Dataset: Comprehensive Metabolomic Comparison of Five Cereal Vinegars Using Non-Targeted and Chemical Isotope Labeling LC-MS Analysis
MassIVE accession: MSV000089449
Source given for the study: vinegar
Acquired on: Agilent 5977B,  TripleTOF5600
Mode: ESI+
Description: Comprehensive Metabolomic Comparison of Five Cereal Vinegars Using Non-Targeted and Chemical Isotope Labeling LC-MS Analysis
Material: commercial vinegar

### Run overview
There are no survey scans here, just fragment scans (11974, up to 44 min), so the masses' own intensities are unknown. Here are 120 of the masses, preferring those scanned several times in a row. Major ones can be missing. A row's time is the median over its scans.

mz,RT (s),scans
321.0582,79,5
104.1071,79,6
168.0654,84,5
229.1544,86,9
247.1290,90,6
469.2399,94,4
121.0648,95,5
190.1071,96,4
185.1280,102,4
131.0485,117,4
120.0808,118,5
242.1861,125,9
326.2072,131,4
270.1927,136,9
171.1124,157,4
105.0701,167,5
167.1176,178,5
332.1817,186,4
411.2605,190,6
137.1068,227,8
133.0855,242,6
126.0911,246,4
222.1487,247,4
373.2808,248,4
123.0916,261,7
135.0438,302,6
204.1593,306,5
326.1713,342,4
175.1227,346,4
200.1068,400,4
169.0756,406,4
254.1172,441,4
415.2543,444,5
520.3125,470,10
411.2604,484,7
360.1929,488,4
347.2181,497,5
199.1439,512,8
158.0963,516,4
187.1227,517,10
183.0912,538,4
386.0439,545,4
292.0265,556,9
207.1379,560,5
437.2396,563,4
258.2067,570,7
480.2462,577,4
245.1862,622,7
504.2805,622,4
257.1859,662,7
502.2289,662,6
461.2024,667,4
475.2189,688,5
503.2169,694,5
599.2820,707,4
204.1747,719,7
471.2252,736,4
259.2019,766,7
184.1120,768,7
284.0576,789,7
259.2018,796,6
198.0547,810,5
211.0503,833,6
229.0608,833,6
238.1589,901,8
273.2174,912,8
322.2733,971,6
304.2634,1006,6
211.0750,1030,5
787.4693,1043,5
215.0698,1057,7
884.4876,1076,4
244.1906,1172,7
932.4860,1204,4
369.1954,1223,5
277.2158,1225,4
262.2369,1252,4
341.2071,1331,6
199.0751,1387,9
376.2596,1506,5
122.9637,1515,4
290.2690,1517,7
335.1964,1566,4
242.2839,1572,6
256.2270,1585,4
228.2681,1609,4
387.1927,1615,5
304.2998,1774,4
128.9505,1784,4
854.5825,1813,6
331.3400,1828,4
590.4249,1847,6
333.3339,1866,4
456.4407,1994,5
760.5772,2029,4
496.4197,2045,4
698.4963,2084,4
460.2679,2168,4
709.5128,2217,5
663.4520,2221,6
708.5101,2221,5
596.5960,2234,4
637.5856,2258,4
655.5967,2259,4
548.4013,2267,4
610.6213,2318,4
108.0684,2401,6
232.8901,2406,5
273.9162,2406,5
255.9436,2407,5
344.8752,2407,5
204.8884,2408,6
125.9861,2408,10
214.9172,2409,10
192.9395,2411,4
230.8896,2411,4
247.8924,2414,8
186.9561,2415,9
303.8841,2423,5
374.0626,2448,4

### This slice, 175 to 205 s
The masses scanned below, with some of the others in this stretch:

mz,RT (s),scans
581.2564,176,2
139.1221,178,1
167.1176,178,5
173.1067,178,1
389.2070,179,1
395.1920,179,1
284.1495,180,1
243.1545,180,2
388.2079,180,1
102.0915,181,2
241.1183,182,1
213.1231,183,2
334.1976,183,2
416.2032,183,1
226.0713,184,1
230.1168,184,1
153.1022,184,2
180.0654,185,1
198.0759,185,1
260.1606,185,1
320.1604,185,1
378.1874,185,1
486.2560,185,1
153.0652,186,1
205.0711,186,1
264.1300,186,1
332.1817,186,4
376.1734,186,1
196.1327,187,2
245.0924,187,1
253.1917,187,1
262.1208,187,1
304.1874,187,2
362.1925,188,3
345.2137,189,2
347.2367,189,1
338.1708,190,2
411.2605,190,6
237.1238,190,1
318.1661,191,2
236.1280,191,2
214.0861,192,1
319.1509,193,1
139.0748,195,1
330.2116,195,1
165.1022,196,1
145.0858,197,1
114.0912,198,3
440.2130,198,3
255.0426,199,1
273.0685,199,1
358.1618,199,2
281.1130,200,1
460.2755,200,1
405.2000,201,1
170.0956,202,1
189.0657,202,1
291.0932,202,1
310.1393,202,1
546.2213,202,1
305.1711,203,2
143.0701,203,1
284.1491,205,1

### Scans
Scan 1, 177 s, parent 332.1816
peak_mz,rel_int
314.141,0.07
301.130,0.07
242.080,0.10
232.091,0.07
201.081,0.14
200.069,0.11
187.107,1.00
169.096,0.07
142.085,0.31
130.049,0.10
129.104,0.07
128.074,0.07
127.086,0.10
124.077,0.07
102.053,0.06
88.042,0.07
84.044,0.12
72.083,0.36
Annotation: Ion formula probably C14H26N3O6+. Estimated probability 0.54.
Structure candidates for C14H25N3O6 [M+H]+, most likely first:
- Asp-Val-Val, CC(C)C(NC(=O)C(NC(=O)C(N)CC(=O)O)C(C)C)C(=O)O 20%
- Val-Asp-Val, CC(C)C(N)C(=O)NC(CC(=O)O)C(=O)NC(C(=O)O)C(C)C 8%
- not listed 72%
Annotated peaks:
- m/z 84.044 C4H6NO+
- m/z 169.096 C8H13N2O2+ (C6H13NO4 lost)
- m/z 187.107 C8H15N2O3+ (C6H11NO3 lost)
- m/z 200.069 C9H12O5+•
- m/z 242.080 C11H14O6+•

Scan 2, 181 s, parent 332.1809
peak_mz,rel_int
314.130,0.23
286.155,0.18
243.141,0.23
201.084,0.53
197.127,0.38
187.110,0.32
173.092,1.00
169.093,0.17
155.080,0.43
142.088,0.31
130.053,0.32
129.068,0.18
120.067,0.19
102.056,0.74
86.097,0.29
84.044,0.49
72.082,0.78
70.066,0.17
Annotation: Ion formula probably C14H26N3O6+. Estimated probability 0.54.
Structure candidates for C14H25N3O6 [M+H]+, most likely first:
- Glu-Ala-Leu, CC(C)CC(NC(=O)C(C)NC(=O)C(N)CCC(=O)O)C(=O)O 7%
- Ala-Glu-Ile, CCC(C)C(NC(=O)C(CCC(=O)O)NC(=O)C(C)N)C(=O)O 7%
- Ile-Glu-Ala, CCC(C)C(N)C(=O)NC(CCC(=O)O)C(=O)NC(C)C(=O)O 6%
- not listed 80%
Annotated peaks:
- m/z 70.066 C4H8N+
- m/z 72.082 C4H10N+
- m/z 84.044 C4H6NO+
- m/z 86.097 C5H12N+
- m/z 102.056 C4H8NO2+
- m/z 120.067 C7H8N2+•
- m/z 130.053 C8H6N2+•
- m/z 173.092 C7H13N2O3+ (C7H13NO3 lost)
- m/z 187.110 C11H13N3+•

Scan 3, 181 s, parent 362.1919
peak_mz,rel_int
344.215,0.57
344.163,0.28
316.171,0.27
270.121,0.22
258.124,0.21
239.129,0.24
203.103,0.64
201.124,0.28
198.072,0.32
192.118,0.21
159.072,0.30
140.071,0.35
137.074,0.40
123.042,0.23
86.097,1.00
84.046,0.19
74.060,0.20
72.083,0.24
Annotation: Fragments with one fitting formula: 86.097 C5H12N+, 74.060 C3H8NO+. No confident formula. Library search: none.

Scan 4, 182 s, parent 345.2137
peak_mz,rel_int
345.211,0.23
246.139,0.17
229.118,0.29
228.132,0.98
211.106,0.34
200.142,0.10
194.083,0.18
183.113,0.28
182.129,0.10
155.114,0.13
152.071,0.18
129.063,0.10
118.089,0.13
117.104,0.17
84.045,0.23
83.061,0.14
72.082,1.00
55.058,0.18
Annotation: Fragments with one fitting formula: 84.045 C4H6NO+, 83.061 C4H7N2+. No confident formula. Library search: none.

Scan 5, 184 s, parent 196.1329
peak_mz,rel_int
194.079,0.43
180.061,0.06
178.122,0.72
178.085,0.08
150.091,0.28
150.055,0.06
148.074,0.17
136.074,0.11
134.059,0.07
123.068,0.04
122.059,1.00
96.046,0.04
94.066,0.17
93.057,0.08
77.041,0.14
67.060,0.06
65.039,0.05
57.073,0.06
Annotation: Composition C11H18NO2+; not identified further. Estimated probability 0.99.
Annotated peaks:
- m/z 65.039 C5H5+ (C6H13NO2 lost)
- m/z 94.066 C6H8N+ (C5H10O2 lost)
- m/z 96.046 C5H6NO+ (C6H12O lost)
- m/z 122.059 C7H8NO+ (C4H10O lost)
- m/z 134.059 C8H8NO+
- m/z 150.091 C9H12NO+ (C2H6O lost)
- m/z 178.122 C11H16NO+ (H2O lost)

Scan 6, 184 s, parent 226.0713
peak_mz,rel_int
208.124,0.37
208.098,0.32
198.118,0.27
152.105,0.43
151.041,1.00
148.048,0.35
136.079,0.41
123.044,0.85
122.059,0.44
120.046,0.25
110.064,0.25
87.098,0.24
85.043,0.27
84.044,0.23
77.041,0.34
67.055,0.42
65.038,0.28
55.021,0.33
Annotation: Ion formula probably C10H12NO5+. Some main peaks are unassigned, so the spectrum may be mixed.

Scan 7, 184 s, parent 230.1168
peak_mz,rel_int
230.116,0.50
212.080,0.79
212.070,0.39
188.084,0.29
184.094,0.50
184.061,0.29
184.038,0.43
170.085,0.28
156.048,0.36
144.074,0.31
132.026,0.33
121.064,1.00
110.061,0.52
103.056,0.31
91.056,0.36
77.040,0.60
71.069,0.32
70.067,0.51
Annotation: Fragments with one fitting formula: 110.061 C6H8NO+. No confident formula. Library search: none.

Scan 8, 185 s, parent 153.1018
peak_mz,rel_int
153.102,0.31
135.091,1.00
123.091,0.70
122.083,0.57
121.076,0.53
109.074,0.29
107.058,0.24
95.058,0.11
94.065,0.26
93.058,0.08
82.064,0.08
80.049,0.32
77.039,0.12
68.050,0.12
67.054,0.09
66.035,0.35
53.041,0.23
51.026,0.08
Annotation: Ion formula probably C8H13N2O+. This spectrum alone may not be enough to confirm it.

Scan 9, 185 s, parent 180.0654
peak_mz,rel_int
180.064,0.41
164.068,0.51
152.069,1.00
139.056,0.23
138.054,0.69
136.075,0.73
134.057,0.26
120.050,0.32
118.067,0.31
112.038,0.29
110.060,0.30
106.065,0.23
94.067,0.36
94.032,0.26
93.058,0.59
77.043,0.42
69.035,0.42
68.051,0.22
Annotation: C9H10NO3+; most likely C9H9NO3 as [M+H]+. No structure assigned.

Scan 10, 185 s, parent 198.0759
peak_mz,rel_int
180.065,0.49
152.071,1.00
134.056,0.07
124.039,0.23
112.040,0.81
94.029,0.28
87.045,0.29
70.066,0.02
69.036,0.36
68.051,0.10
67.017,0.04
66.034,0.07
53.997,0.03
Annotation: C9H12NO4+; most likely C9H11NO4 as [M+H]+. No structure assigned. Estimated probability 0.95.
Annotated peaks:
- m/z 66.034 C4H4N+ (C5H8O4 lost)
- m/z 67.017 C4H3O+ (C5H9NO3 lost)
- m/z 87.045 C4H7O2+ (C5H5NO2 lost)
- m/z 94.029 C5H4NO+ (C4H8O3 lost)
- m/z 112.040 C5H6NO2+ (C4H6O2 lost)
- m/z 124.039 C6H6NO2+ (C3H6O2 lost)
- m/z 152.071 C8H10NO2+ (CH2O2 lost)
- m/z 180.065 C9H10NO3+ (H2O lost)

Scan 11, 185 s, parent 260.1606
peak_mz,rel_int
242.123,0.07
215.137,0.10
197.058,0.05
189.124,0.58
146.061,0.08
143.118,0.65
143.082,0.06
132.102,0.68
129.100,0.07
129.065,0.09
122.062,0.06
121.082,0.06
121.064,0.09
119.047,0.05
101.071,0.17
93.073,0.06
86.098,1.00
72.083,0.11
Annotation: C11H22N3O4+; most likely C11H21N3O4 as [M+H]+. No structure assigned. Estimated probability 0.96.
Structure candidates for C11H21N3O4 [M+H]+, most likely first:
- Ala-Gly-Leu, CC(C)CC(NC(=O)CNC(=O)C(C)N)C(=O)O 45%
- Ala-Gly-Ile, CCC(C)C(NC(=O)CNC(=O)C(C)N)C(=O)O 7%
- not listed 48%
Annotated peaks:
- m/z 101.071 C4H9N2O+ (C7H13NO3 lost)
- m/z 129.065 C5H9N2O2+ (C6H13NO2 lost)
- m/z 132.102 C6H14NO2+ (C5H8N2O2 lost)
- m/z 143.082 C6H11N2O2+ (C5H11NO2 lost)
- m/z 143.118 C7H15N2O+ (C4H7NO3 lost)
- m/z 146.061 C9H8NO+
- m/z 189.124 C8H17N2O3+ (C3H5NO lost)

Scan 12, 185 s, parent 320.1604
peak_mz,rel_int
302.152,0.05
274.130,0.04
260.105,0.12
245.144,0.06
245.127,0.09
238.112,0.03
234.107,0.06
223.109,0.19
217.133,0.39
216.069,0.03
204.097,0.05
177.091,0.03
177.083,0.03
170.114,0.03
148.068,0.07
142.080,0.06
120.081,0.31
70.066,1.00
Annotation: [M+H]+ of C16H21N3O4; probably Pro-Phe-Gly, O=C(O)CNC(=O)C(Cc1ccccc1)NC(=O)C1CCCN1 or a near isomer. Estimated probability 0.74.
Annotated peaks:
- m/z 70.066 C4H8N+
- m/z 120.081 C8H10N+
- m/z 204.097 C7H14N3O4+ (C9H8 lost)
- m/z 217.133 C13H17N2O+ (C3H5NO3 lost)
- m/z 223.109 C11H15N2O3+ (C5H7NO lost)
- m/z 260.105 C15H16O4+•
- m/z 302.152 C16H20N3O3+ (H2O lost)

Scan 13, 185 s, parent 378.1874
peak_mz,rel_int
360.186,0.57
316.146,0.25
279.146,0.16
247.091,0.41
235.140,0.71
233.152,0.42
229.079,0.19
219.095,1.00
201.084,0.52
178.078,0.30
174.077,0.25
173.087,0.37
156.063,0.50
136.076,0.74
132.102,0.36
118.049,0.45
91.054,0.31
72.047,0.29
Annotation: Fragments with one fitting formula: 118.049 C4H8NO3+. No confident formula. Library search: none.

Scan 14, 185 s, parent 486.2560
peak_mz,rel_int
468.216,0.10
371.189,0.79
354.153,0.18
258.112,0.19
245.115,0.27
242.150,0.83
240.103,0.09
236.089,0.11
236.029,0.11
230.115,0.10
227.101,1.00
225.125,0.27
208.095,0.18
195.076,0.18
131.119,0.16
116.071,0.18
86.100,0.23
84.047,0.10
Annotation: Fragments with one fitting formula: 131.119 C6H15N2O+, 116.071 C5H10NO2+. No confident formula. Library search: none.

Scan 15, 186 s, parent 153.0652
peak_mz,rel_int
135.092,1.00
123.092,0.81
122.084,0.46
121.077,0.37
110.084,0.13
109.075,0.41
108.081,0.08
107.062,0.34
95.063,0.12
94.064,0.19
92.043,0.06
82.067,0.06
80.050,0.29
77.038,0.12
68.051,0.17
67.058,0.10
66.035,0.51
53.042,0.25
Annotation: C7H9N2O2+; most likely C7H8N2O2 as [M+H]+. No structure assigned. Some main peaks are unassigned, so the spectrum may be mixed.

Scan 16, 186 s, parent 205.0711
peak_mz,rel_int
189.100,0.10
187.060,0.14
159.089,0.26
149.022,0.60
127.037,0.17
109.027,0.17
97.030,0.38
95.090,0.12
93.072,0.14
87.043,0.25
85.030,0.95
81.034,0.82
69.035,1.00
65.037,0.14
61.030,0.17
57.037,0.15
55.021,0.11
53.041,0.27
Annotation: Ion formula probably C8H13O6+. This spectrum alone may not be enough to confirm it.

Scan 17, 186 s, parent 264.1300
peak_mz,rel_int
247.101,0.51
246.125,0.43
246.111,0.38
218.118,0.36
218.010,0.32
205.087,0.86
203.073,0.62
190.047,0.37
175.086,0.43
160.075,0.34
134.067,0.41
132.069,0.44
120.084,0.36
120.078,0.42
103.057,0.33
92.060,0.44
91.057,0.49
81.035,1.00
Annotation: No confident formula. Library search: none.

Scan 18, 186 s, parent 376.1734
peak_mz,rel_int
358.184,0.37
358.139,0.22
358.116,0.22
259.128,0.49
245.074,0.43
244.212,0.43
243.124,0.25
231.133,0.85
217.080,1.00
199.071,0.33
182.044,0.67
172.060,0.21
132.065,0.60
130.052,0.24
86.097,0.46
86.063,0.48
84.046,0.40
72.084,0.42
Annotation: Fragments with one fitting formula: 132.065 C5H10NO3+, 86.097 C5H12N+. No confident formula. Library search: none.

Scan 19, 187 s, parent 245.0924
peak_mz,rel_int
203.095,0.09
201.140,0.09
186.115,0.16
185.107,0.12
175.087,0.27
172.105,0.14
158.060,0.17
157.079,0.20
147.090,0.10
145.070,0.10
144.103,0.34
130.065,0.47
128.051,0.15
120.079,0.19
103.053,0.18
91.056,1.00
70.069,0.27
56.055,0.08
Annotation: Composition C13H13N2O3+; not identified further. May be an in-source fragment. Estimated probability 0.98.
Annotated peaks:
- m/z 91.056 C7H7+ (C6H6N2O3 lost)
- m/z 130.065 C9H8N+ (C4H5NO3 lost)
- m/z 158.060 C10H8NO+ (C3H5NO2 lost)
- m/z 175.087 C10H11N2O+ (C3H2O2 lost)

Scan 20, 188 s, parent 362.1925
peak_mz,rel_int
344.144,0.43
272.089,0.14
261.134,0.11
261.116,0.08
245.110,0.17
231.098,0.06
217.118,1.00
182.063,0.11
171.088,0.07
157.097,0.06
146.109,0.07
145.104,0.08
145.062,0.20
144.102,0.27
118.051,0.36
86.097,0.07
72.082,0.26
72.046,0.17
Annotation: Fragments with one fitting formula: 86.097 C5H12N+. No confident formula. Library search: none.

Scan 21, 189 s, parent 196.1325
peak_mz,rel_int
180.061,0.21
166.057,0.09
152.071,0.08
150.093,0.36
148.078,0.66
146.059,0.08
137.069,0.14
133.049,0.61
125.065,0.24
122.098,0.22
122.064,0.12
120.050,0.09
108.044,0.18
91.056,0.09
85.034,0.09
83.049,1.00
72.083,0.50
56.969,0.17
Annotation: Ion formula probably C11H18NO2+. Some main peaks are unassigned, so the spectrum may be mixed.

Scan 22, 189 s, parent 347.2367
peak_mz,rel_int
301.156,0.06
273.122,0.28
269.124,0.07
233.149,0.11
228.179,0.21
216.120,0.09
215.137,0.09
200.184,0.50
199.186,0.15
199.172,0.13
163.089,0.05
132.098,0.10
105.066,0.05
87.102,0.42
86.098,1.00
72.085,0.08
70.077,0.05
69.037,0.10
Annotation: Ion formula probably C16H32N3O5+. The selected precursor is its M+1 isotope peak.

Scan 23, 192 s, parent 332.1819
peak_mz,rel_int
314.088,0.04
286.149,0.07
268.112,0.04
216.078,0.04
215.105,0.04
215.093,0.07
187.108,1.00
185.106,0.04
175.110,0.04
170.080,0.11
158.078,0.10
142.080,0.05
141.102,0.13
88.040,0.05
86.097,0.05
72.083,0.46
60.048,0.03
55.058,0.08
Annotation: Ion formula probably C14H26N3O6+. Estimated probability 0.58.
Structure candidates for C14H25N3O6 [M+H]+, most likely first:
- Asp-Val-Val, CC(C)C(NC(=O)C(NC(=O)C(N)CC(=O)O)C(C)C)C(=O)O 20%
- Val-Asp-Val, CC(C)C(N)C(=O)NC(CC(=O)O)C(=O)NC(C(=O)O)C(C)C 9%
- Val-Val-Asp, CC(C)C(N)C(=O)NC(C(=O)NC(CC(=O)O)C(=O)O)C(C)C 4%
- not listed 67%
Annotated peaks:
- m/z 86.097 C5H12N+
- m/z 88.040 C3H6NO2+
- m/z 141.102 C7H13N2O+ (C7H13NO5 lost)
- m/z 187.108 C8H15N2O3+ (C6H11NO3 lost)
- m/z 215.093 C10H15O5+ (C4H11N3O lost)

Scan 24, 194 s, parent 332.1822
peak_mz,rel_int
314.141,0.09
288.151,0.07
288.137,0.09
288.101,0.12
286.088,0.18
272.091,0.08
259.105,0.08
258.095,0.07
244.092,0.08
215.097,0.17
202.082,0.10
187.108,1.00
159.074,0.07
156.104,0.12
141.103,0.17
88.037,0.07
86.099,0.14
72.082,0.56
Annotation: Ion formula probably C14H26N3O6+. This spectrum alone may not be enough to confirm it. Estimated probability 0.57.
Annotated peaks:
- m/z 72.082 C4H10N+
- m/z 141.103 C7H13N2O+ (C7H13NO5 lost)
- m/z 187.108 C8H15N2O3+ (C6H11NO3 lost)
- m/z 202.082 C7H12N3O4+ (C7H14O2 lost)
- m/z 244.092 C9H14N3O5+ (C5H12O lost)

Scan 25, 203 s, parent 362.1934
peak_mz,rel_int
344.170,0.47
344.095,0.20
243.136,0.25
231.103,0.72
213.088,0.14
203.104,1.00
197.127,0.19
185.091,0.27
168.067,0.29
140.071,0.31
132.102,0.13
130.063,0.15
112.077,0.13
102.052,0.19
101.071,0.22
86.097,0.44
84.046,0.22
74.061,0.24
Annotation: C15H28N3O7+; most likely C15H27N3O7 as [M+H]+. No structure assigned. Estimated probability 0.93.
Structure candidates for C15H27N3O7 [M+H]+, most likely first:
- Thr-Glu-Leu, CC(C)CC(NC(=O)C(CCC(=O)O)NC(=O)C(N)C(C)O)C(=O)O 25%
- Thr-Glu-Ile, CCC(C)C(NC(=O)C(CCC(=O)O)NC(=O)C(N)C(C)O)C(=O)O 9%
- not listed 66%
Annotated peaks:
- m/z 74.061 C3H8NO+
- m/z 86.097 C5H12N+
- m/z 101.071 C4H9N2O+
- m/z 132.102 C6H14NO2+
- m/z 140.071 C7H10NO2+
- m/z 168.067 C8H10NO3+ (C7H18N2O4 lost)
- m/z 203.104 C8H15N2O4+ (C7H13NO3 lost)
- m/z 213.088 C9H13N2O4+ (C6H15NO3 lost)
- m/z 231.103 C14H15O3+
- m/z 243.136 C14H17N3O+•

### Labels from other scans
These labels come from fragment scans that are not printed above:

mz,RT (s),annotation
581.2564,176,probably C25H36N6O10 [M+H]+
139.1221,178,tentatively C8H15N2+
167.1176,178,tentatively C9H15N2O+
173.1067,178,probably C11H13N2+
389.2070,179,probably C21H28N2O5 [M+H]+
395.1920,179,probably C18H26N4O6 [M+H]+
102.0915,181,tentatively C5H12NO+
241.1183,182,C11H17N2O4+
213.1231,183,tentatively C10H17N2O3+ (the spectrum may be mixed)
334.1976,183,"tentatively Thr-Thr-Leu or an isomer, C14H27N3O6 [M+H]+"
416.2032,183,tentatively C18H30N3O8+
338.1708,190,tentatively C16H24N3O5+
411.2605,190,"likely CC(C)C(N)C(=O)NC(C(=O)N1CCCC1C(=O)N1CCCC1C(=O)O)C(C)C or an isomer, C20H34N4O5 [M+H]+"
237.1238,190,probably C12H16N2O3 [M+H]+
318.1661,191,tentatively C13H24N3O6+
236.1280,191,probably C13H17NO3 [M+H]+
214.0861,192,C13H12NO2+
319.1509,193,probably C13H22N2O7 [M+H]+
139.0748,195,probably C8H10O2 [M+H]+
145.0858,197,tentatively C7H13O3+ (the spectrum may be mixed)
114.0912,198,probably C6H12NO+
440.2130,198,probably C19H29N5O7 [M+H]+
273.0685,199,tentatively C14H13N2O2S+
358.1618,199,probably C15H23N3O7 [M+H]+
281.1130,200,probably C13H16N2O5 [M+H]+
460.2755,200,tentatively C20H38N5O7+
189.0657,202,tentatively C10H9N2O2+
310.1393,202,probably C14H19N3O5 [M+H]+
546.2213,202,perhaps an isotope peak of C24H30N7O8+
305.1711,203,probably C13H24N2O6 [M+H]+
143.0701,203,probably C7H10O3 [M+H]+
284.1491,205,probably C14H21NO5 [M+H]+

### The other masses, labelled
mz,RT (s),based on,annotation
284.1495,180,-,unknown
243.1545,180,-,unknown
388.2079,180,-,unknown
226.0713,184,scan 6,tentatively C10H12NO5+ (the spectrum may be mixed)
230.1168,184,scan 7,unknown
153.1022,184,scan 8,tentatively C8H13N2O+
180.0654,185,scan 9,probably C9H9NO3 [M+H]+
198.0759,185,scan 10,probably C9H11NO4 [M+H]+
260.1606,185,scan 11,probably C11H21N3O4 [M+H]+
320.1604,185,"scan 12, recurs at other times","likely Pro-Phe-Gly or an isomer, C16H21N3O4 [M+H]+ (perhaps background, or a peak's tail)"
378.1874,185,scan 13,unknown
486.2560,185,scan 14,unknown
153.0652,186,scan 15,probably C7H8N2O2 [M+H]+ (the spectrum may be mixed)
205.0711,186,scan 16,tentatively C8H13O6+
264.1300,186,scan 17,unknown
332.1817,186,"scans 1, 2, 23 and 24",tentatively C14H26N3O6+
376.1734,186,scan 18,unknown
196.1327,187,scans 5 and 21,C11H18NO2+
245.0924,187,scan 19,probably C13H13N2O3+
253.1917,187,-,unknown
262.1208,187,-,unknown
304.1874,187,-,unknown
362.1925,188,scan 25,probably C15H27N3O7 [M+H]+
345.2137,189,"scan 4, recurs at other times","unknown (perhaps background, or a peak's tail)"
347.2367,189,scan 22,perhaps an isotope peak of C16H32N3O5+
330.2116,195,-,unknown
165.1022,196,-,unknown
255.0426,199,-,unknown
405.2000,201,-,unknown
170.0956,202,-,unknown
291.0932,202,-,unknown